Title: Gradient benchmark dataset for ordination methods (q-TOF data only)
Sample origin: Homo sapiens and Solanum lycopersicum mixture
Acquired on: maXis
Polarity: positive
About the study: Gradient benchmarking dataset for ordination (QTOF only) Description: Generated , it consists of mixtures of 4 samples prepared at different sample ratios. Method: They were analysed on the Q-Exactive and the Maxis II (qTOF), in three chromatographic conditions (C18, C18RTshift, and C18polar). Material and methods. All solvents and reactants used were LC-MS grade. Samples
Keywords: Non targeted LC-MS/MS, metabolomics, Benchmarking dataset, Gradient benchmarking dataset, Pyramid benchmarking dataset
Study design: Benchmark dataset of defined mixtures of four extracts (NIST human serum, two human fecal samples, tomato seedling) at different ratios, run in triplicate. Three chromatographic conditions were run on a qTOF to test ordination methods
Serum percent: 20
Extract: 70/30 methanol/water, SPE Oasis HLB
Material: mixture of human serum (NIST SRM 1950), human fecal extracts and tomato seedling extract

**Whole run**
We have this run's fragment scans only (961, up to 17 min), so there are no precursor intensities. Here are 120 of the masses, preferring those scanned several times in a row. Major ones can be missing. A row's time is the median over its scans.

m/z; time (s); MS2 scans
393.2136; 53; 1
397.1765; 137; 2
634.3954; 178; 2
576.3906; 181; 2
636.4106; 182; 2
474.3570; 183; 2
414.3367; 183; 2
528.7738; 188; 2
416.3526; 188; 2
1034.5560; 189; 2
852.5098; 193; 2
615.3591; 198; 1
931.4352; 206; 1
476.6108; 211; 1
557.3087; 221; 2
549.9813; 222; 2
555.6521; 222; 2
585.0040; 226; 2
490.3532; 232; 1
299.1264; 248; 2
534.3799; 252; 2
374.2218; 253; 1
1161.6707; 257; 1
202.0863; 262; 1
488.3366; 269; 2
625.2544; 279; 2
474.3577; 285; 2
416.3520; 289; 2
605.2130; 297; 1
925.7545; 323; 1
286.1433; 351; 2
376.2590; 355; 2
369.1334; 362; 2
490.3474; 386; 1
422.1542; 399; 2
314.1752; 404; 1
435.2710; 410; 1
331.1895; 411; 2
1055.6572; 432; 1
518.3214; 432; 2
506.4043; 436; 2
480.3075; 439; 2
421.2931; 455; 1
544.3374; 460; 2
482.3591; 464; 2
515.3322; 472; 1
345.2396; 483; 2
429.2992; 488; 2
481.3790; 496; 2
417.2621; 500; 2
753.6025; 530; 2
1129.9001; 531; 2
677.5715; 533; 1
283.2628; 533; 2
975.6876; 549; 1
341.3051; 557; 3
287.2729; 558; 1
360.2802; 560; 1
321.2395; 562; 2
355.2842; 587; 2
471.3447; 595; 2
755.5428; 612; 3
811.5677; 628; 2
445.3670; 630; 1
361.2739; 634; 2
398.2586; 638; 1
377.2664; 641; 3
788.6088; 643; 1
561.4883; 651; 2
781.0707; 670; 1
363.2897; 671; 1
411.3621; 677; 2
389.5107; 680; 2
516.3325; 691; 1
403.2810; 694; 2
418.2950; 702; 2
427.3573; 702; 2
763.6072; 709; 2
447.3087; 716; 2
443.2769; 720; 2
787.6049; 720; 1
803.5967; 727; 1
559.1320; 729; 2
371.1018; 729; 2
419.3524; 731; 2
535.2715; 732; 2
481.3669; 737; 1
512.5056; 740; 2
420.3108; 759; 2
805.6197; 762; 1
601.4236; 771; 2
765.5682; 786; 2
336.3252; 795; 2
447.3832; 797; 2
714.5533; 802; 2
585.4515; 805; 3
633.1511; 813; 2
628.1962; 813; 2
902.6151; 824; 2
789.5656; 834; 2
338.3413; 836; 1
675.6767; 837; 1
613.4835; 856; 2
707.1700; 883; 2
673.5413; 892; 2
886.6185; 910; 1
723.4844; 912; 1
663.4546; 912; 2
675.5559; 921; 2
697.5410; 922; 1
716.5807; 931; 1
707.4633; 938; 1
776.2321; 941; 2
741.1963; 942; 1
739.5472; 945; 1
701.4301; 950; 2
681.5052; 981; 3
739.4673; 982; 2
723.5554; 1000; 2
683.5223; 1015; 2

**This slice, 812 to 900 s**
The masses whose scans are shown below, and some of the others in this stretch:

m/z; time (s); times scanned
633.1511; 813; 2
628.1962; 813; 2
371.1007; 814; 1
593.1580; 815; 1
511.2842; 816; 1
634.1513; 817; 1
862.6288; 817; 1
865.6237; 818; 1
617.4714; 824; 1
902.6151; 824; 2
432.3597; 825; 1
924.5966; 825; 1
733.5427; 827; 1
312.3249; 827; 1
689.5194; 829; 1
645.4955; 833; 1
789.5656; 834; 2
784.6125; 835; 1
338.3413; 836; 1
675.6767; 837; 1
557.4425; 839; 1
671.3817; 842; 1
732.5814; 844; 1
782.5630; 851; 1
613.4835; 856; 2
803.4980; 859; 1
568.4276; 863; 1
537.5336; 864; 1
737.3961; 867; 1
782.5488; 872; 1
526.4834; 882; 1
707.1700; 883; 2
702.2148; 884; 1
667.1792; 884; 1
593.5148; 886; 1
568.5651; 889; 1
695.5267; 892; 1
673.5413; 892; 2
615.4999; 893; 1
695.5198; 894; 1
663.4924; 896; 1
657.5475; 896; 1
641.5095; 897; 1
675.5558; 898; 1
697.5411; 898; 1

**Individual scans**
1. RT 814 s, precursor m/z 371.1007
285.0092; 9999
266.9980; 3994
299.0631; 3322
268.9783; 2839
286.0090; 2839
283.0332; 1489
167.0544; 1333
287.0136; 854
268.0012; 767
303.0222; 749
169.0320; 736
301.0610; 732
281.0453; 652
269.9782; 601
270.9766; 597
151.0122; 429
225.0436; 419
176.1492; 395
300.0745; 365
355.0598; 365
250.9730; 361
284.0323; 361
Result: Likely siloxane background ion. (p = 0.95)

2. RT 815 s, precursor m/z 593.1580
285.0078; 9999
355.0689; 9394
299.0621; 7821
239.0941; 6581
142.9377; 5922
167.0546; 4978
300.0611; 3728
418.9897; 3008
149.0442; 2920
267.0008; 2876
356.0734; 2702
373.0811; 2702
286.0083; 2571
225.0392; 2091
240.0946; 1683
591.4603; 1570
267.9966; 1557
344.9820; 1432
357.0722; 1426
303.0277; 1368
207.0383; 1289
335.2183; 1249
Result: Likely siloxane background ion. (p = 0.95)

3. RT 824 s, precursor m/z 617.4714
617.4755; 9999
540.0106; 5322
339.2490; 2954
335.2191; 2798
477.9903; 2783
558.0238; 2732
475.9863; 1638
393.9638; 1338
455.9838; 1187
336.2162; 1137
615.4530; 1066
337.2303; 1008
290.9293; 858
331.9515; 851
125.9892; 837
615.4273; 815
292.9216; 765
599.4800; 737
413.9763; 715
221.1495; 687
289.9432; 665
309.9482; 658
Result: Tentative composition C36H66NaO6+. This scan alone may not settle the call. Much of the strong signal is not assigned to this ion.

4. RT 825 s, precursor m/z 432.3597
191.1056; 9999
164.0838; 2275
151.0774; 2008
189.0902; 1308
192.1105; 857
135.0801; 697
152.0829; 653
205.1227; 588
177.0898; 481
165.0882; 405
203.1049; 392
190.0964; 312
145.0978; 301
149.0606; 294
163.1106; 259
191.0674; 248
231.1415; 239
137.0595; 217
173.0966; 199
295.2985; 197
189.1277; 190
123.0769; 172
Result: Candidate ion formulas, none certain: C24H51NO3P+, score 0.21; C26H46N3O2+, score 0.16. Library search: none.

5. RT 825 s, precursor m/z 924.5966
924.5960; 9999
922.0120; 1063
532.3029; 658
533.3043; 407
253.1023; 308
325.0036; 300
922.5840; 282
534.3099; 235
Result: Tentative composition C50H87NO12P+. This scan alone may not settle the call. (p = 0.70).
Chance of each structure for C50H86NO12P [M+H]+: PC(DiMe(11,5)/PGE2), CCCCCc1oc(CCCCCCCCCCC(=O)OCC(COP(=O)([O-])OCC[N+](C)(C)C)OC(=O)CCCC=CCC2C(=O)CC(O)C2C=CC(O)CCCCC)c(C)c1C 0.14 | CCCCCC=CCC=CCC=CCC=CCCCCCC(=O)OC(COC(=O)CCCC=CCC1C(O)CC(O)OC1C=CC(O)CCCCC)COP(=O)([O-])OCC[N+](C)(C)C 0.05 | CCCCCC=CCC=CCC=CCC=CCCCCCC(=O)OCC(COP(=O)([O-])OCC[N+](C)(C)C)OC(=O)CCCC=CCC1C(O)CC(O)OC1C=CC(O)CCCCC 0.03 | something else 0.78
Peak formulas, by exact mass: 924.5960 C50H87NO12P+ (precursor) | 534.3099 C30H47O6P+• | 532.3029 C26H47NO8P+ | 253.1023 C20H13+

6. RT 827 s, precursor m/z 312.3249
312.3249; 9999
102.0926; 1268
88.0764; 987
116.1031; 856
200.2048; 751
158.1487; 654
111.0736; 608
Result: Tentative composition C20H42NO+. This scan alone may not settle the call.

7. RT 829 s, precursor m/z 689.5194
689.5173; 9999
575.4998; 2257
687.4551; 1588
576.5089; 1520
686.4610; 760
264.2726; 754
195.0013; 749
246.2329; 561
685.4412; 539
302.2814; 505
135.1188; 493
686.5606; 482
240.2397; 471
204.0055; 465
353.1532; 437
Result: Tentative composition C37H74N2O7P+. This scan alone may not settle the call.

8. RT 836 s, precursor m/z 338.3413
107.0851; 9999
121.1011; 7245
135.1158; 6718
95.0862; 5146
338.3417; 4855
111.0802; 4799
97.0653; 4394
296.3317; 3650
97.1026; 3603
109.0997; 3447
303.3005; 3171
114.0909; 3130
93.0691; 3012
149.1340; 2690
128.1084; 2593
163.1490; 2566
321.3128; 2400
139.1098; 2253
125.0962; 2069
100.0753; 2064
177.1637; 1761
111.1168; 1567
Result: Ion C22H44NO+, likely [M+H]+ of C22H43NO; structure open. (p = 0.97).
Peak formulas, by exact mass: 338.3417 C22H44NO+ (precursor) | 321.3128 C22H41O+ (NH3 lost) | 296.3317 C20H42N+ (C2H2O lost) | 177.1637 C13H21+ | 163.1490 C12H19+ | 135.1158 C10H15+ | 125.0962 C8H13O+ | 121.1011 C9H13+ | 114.0909 C6H12NO+ | 111.1168 C8H15+ | 111.0802 C7H11O+ | 107.0851 C8H11+ | 100.0753 C5H10NO+ | 97.0653 C6H9O+ | 95.0862 C7H11+ | 93.0691 C7H9+

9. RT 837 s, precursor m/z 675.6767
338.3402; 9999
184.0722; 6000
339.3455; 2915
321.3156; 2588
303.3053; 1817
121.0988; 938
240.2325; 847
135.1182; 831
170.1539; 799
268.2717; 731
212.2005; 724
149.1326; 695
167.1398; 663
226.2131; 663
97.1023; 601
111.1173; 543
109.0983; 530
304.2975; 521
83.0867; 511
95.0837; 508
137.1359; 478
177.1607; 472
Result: Appears at about the same time as scan 8, and the two masses fit one molecule, C22H43NO, as [M+H]+ there and [2M+H]+ here. Without that clue: The ion at 338.3402 would be the monomer if this is a proton-bound dimer. By mass alone: 149.1326 C11H17+, 111.1173 C8H15+. No confident formula. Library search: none.

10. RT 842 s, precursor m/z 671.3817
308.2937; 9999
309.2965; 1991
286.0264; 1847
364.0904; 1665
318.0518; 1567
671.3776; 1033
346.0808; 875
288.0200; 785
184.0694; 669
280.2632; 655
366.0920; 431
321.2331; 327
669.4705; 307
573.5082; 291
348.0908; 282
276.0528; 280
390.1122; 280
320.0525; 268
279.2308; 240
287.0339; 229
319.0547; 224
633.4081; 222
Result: Tentative composition C38H56ClN2O6+. (p = 0.57).
Chance of each structure for C38H55ClN2O6 [M+H]+: CCCCCCCCC=CCCCCCCCC(=O)NCCOCc1nc(C)c(C(=O)OC)c(-c2ccccc2Cl)c1C(=O)OCC (in silico) 0.21 | something else 0.79
Peak formulas, by exact mass: 671.3776 C38H56ClN2O6+ (precursor) | 364.0904 C25H15ClN+ | 346.0808 C18H17ClNO4+ | 308.2937 C20H38NO+ | 280.2632 C18H34NO+

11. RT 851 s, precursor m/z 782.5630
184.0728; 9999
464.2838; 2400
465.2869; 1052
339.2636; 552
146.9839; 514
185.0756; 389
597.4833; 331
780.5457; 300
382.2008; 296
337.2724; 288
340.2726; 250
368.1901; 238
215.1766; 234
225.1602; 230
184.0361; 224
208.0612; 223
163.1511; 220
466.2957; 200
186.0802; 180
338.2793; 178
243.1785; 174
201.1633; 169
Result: A weak lead: PC 36:4, C44H80NO8P, [M+H]+. This scan alone may not settle the call. (p = 0.66).
Peak formulas, by exact mass: 339.2636 C17H40O4P+ | 184.0728 C5H15NO4P+ | 146.9839 C4H4O4P+

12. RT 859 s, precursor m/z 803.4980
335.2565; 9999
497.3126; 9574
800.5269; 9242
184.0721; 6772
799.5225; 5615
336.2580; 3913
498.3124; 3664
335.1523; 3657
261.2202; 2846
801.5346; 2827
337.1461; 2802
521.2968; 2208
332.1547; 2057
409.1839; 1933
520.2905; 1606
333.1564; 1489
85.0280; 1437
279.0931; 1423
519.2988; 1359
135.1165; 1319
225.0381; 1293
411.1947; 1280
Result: By mass alone: 135.1165 C10H15+, 85.0280 C4H5O2+. No confident formula. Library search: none.

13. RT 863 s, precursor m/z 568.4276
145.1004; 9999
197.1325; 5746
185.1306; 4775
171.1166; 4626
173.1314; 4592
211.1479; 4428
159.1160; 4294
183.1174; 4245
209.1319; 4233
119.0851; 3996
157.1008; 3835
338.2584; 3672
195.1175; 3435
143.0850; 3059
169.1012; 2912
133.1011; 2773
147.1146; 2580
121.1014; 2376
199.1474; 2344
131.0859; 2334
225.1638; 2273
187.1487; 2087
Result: Tentative composition C40H55O2+. What was isolated is the M+1 isotope of that ion. (p = 0.73)

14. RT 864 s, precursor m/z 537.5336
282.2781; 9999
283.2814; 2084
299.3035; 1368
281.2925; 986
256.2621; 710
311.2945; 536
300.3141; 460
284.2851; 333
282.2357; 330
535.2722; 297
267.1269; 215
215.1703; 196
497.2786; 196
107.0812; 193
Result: Tentatively N-[2-(hexadecanoylamino)ethyl]hexadecanamide, CCCCCCCCCCCCCCCC(=O)NCCNC(=O)CCCCCCCCCCCCCCC or a related isomer (C34H68N2O2, [M+H]+). (p = 0.50).
Chance of each structure for C34H68N2O2 [M+H]+: N-[2-(hexadecanoylamino)ethyl]hexadecanamide, CCCCCCCCCCCCCCCC(=O)NCCNC(=O)CCCCCCCCCCCCCCC 0.39 | something else 0.61
Peak formulas, by exact mass: 311.2945 C20H39O2+ | 299.3035 C18H39N2O+ | 282.2781 C18H36NO+ | 281.2925 C18H37N2+ | 256.2621 C16H34NO+

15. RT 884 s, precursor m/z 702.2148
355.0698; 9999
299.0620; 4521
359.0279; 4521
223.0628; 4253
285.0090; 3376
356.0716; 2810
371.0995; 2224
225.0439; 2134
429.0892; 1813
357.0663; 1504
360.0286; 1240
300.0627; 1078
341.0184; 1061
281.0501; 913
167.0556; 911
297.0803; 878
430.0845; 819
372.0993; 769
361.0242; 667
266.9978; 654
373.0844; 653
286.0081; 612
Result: Likely siloxane background ion. (p = 0.95)

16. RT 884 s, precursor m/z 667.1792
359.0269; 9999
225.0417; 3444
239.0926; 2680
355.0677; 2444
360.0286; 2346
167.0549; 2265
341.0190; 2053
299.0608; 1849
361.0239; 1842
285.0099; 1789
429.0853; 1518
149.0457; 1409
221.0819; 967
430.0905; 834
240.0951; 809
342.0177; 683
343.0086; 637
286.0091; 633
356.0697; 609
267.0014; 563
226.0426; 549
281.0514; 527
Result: Likely siloxane background ion. (p = 0.95)

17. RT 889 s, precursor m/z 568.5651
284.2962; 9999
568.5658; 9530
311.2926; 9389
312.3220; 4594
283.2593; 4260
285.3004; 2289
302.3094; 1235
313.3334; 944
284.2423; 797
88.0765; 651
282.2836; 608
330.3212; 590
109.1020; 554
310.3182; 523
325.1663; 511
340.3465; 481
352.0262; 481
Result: By mass alone: 109.1020 C8H13+, 88.0765 C4H10NO+. No confident formula. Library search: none.

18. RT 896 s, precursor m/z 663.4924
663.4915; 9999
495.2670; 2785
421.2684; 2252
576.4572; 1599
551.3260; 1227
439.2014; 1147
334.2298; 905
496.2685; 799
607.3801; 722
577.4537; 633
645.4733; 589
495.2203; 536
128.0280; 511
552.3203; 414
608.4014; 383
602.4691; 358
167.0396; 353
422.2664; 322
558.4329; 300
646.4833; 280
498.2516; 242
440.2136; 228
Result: Tentative composition C36H68N2NaO7+.

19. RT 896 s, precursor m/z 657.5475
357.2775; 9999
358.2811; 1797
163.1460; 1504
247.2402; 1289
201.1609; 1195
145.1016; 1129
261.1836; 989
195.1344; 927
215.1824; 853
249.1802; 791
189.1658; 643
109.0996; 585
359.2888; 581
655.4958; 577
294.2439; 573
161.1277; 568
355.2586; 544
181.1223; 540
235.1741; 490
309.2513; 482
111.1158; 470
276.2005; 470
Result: Ion C42H73O5+, likely [M+H]+ of C42H72O5; structure open. This scan alone may not settle the call. (p = 0.71).
Chance of each structure for C42H72O5 [M+H]+: CCCCCCCCC=CCCCCCCCC(=O)OC1CCC2(C)C(CCC3C2CC(O)C2(C)C(C(C)CCC(=O)O)CCC32)C1 0.13 | CCCCCCCCC=CCCCCCCCC(=O)OC1CCC2(C)C(C1)CC(O)C1C2CCC2(C)C(C(C)CCC(=O)O)CCC12 (in silico) 0.09 | CCCCCCCCC=CCCCCCCCC(=O)OC1CC2CC(O)CCC2(C)C2CCC3(C)C(C(C)CCC(=O)O)CCC3C12 0.04 | something else 0.74
Peak formulas, by exact mass: 357.2775 C24H37O2+ | 261.1836 C17H25O2+ | 247.2402 C18H31+ | 181.1223 C11H17O2+ | 145.1016 C11H13+ | 111.1158 C8H15+

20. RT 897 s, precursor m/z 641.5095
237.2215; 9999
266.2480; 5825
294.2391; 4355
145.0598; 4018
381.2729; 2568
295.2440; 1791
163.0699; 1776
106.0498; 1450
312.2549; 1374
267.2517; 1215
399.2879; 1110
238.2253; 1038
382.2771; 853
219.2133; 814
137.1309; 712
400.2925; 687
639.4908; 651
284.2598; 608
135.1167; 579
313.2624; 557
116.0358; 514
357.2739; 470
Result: Ion C36H69N2O7+, likely [M+H]+ of C36H68N2O7; structure open. (p = 0.99).
Chance of each structure for C36H68N2O7 [M+H]+: Topostin D (D640), CCCCCCCCCCCCCC(CC(=O)NCC(=O)NC(CO)C(=O)O)OC(=O)CCCCCCCCCCCC(C)C 0.21 | CC(C)CCCCCCCCCCCC(=O)OC(CCCCCCCCCCC(C)C)CC(=O)NCC(=O)NC(CO)C(=O)O 0.20 | NAGlySer 15:0/16:0, CCCCCCCCCCCCCCC(=O)OC(CCCCCCCC)CCCCCCC(=O)NCC(=O)NC(CO)C(=O)O 0.13 | something else 0.46
Peak formulas, by exact mass: 381.2729 C21H37N2O4+ | 357.2739 C19H37N2O4+ | 313.2624 C21H33N2+ | 284.2598 C17H34NO2+ | 266.2480 C17H32NO+ | 237.2215 C16H29O+ | 163.0699 C5H11N2O4+ | 145.0598 C5H9N2O3+ | 135.1167 C10H15+ | 106.0498 C3H8NO3+

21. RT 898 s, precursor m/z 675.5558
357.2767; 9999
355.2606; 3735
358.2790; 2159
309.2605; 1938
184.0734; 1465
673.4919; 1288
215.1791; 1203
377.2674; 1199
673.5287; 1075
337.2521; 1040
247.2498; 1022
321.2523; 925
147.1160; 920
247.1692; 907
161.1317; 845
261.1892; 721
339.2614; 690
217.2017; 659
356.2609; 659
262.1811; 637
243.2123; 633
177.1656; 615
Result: Tentative composition C42H75O6+. This scan alone may not settle the call. (p = 0.76).
Peak formulas, by exact mass: 377.2674 C23H37O4+ | 357.2767 C24H37O2+ | 355.2606 C24H35O2+ | 337.2521 C24H33O+ | 247.1692 C16H23O2+ | 215.1791 C16H23+ | 161.1317 C12H17+ | 147.1160 C11H15+

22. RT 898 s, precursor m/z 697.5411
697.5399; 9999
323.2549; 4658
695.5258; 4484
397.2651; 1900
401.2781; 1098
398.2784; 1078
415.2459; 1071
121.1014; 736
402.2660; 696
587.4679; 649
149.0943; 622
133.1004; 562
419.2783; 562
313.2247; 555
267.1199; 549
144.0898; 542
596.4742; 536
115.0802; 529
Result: Ion C42H74NaO6+, likely [M+Na]+ of C42H74O6; structure open. This scan alone may not settle the call. (p = 0.72).
Chance of each structure for C42H74O6 [M+Na]+: CCCCCCC(O)CCCCCCCCCCC(=O)OC1CCC2(C)C(CCC3C2CC(O)C2(C)C(C(C)CCC(=O)O)CCC32)C1 (in silico) 0.10 | CCCCCCC(O)CCCCCCCCCCC(=O)OC1CCC2(C)C(C1)CC(O)C1C2CCC2(C)C(C(C)CCC(=O)O)CCC12 (in silico) 0.03 | something else 0.87
Peak formulas, by exact mass: 697.5399 C42H74NaO6+ (precursor) | 415.2459 C23H36NaO5+ | 398.2784 C24H39NaO3+• | 323.2549 C18H36NaO3+ | 267.1199 C12H20NaO5+ | 149.0943 C8H14NaO+ | 133.1004 C10H13+ | 121.1014 C9H13+

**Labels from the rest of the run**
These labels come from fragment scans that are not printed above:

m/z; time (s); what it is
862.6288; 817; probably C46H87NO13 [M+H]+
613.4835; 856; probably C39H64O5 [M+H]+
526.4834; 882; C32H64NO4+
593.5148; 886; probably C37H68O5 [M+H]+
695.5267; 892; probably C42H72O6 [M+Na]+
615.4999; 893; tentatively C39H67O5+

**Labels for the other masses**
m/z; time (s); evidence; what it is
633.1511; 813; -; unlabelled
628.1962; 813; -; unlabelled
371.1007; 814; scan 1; probably a siloxane background ion
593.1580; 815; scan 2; probably a siloxane background ion
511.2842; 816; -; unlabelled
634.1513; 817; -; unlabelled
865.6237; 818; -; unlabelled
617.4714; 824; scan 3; tentatively C36H66NaO6+ (the spectrum may be mixed)
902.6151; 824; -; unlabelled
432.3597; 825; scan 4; unlabelled
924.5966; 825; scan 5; tentatively C50H87NO12P+
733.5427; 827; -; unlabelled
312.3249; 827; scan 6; tentatively C20H42NO+
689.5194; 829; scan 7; tentatively C37H74N2O7P+
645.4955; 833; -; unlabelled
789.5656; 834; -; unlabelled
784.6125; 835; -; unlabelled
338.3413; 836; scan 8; probably C22H43NO [M+H]+
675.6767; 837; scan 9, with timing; probably [2M+H]+ of the molecule that gives 338.3413 (C22H43NO)
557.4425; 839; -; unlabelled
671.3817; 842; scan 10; tentatively C38H56ClN2O6+
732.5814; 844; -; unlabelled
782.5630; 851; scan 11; tentatively PC 36:4, C44H80NO8P [M+H]+
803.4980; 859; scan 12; unlabelled
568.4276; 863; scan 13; perhaps an isotope peak of C40H55O2+
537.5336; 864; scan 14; tentatively N-[2-(hexadecanoylamino)ethyl]hexadecanamide or an isomer, C34H68N2O2 [M+H]+, usually a lab contaminant
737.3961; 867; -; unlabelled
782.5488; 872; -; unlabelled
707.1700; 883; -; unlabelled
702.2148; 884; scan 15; probably a siloxane background ion
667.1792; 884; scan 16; probably a siloxane background ion
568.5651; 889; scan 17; unlabelled
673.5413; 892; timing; probably [M+H]+ of the molecule that gives 695.5267 (C42H72O6)
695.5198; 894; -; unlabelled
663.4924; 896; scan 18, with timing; probably [M+Na]+ of the molecule that gives 641.5095 (C36H68N2O7)
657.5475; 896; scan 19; probably C42H72O5 [M+H]+
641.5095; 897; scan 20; probably C36H68N2O7 [M+H]+
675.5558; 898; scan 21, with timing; probably [M+H]+ of the molecule that gives 697.5411 (C42H74O6)
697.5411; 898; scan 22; probably C42H74O6 [M+Na]+

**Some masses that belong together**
- At 836 s, 2 masses probably come from one molecule, C22H43NO: 338.3413 [M+H]+ and 675.6767 [2M+H]+.
- At 892 s, 2 masses probably come from one molecule, C42H72O6: 695.5267 [M+Na]+ and 673.5413 [M+H]+.
- At 897 s, 2 masses probably come from one molecule, C36H68N2O7: 641.5095 [M+H]+ and 663.4924 [M+Na]+.
- At 898 s, 2 masses probably come from one molecule, C42H74O6: 697.5411 [M+Na]+ and 675.5558 [M+H]+.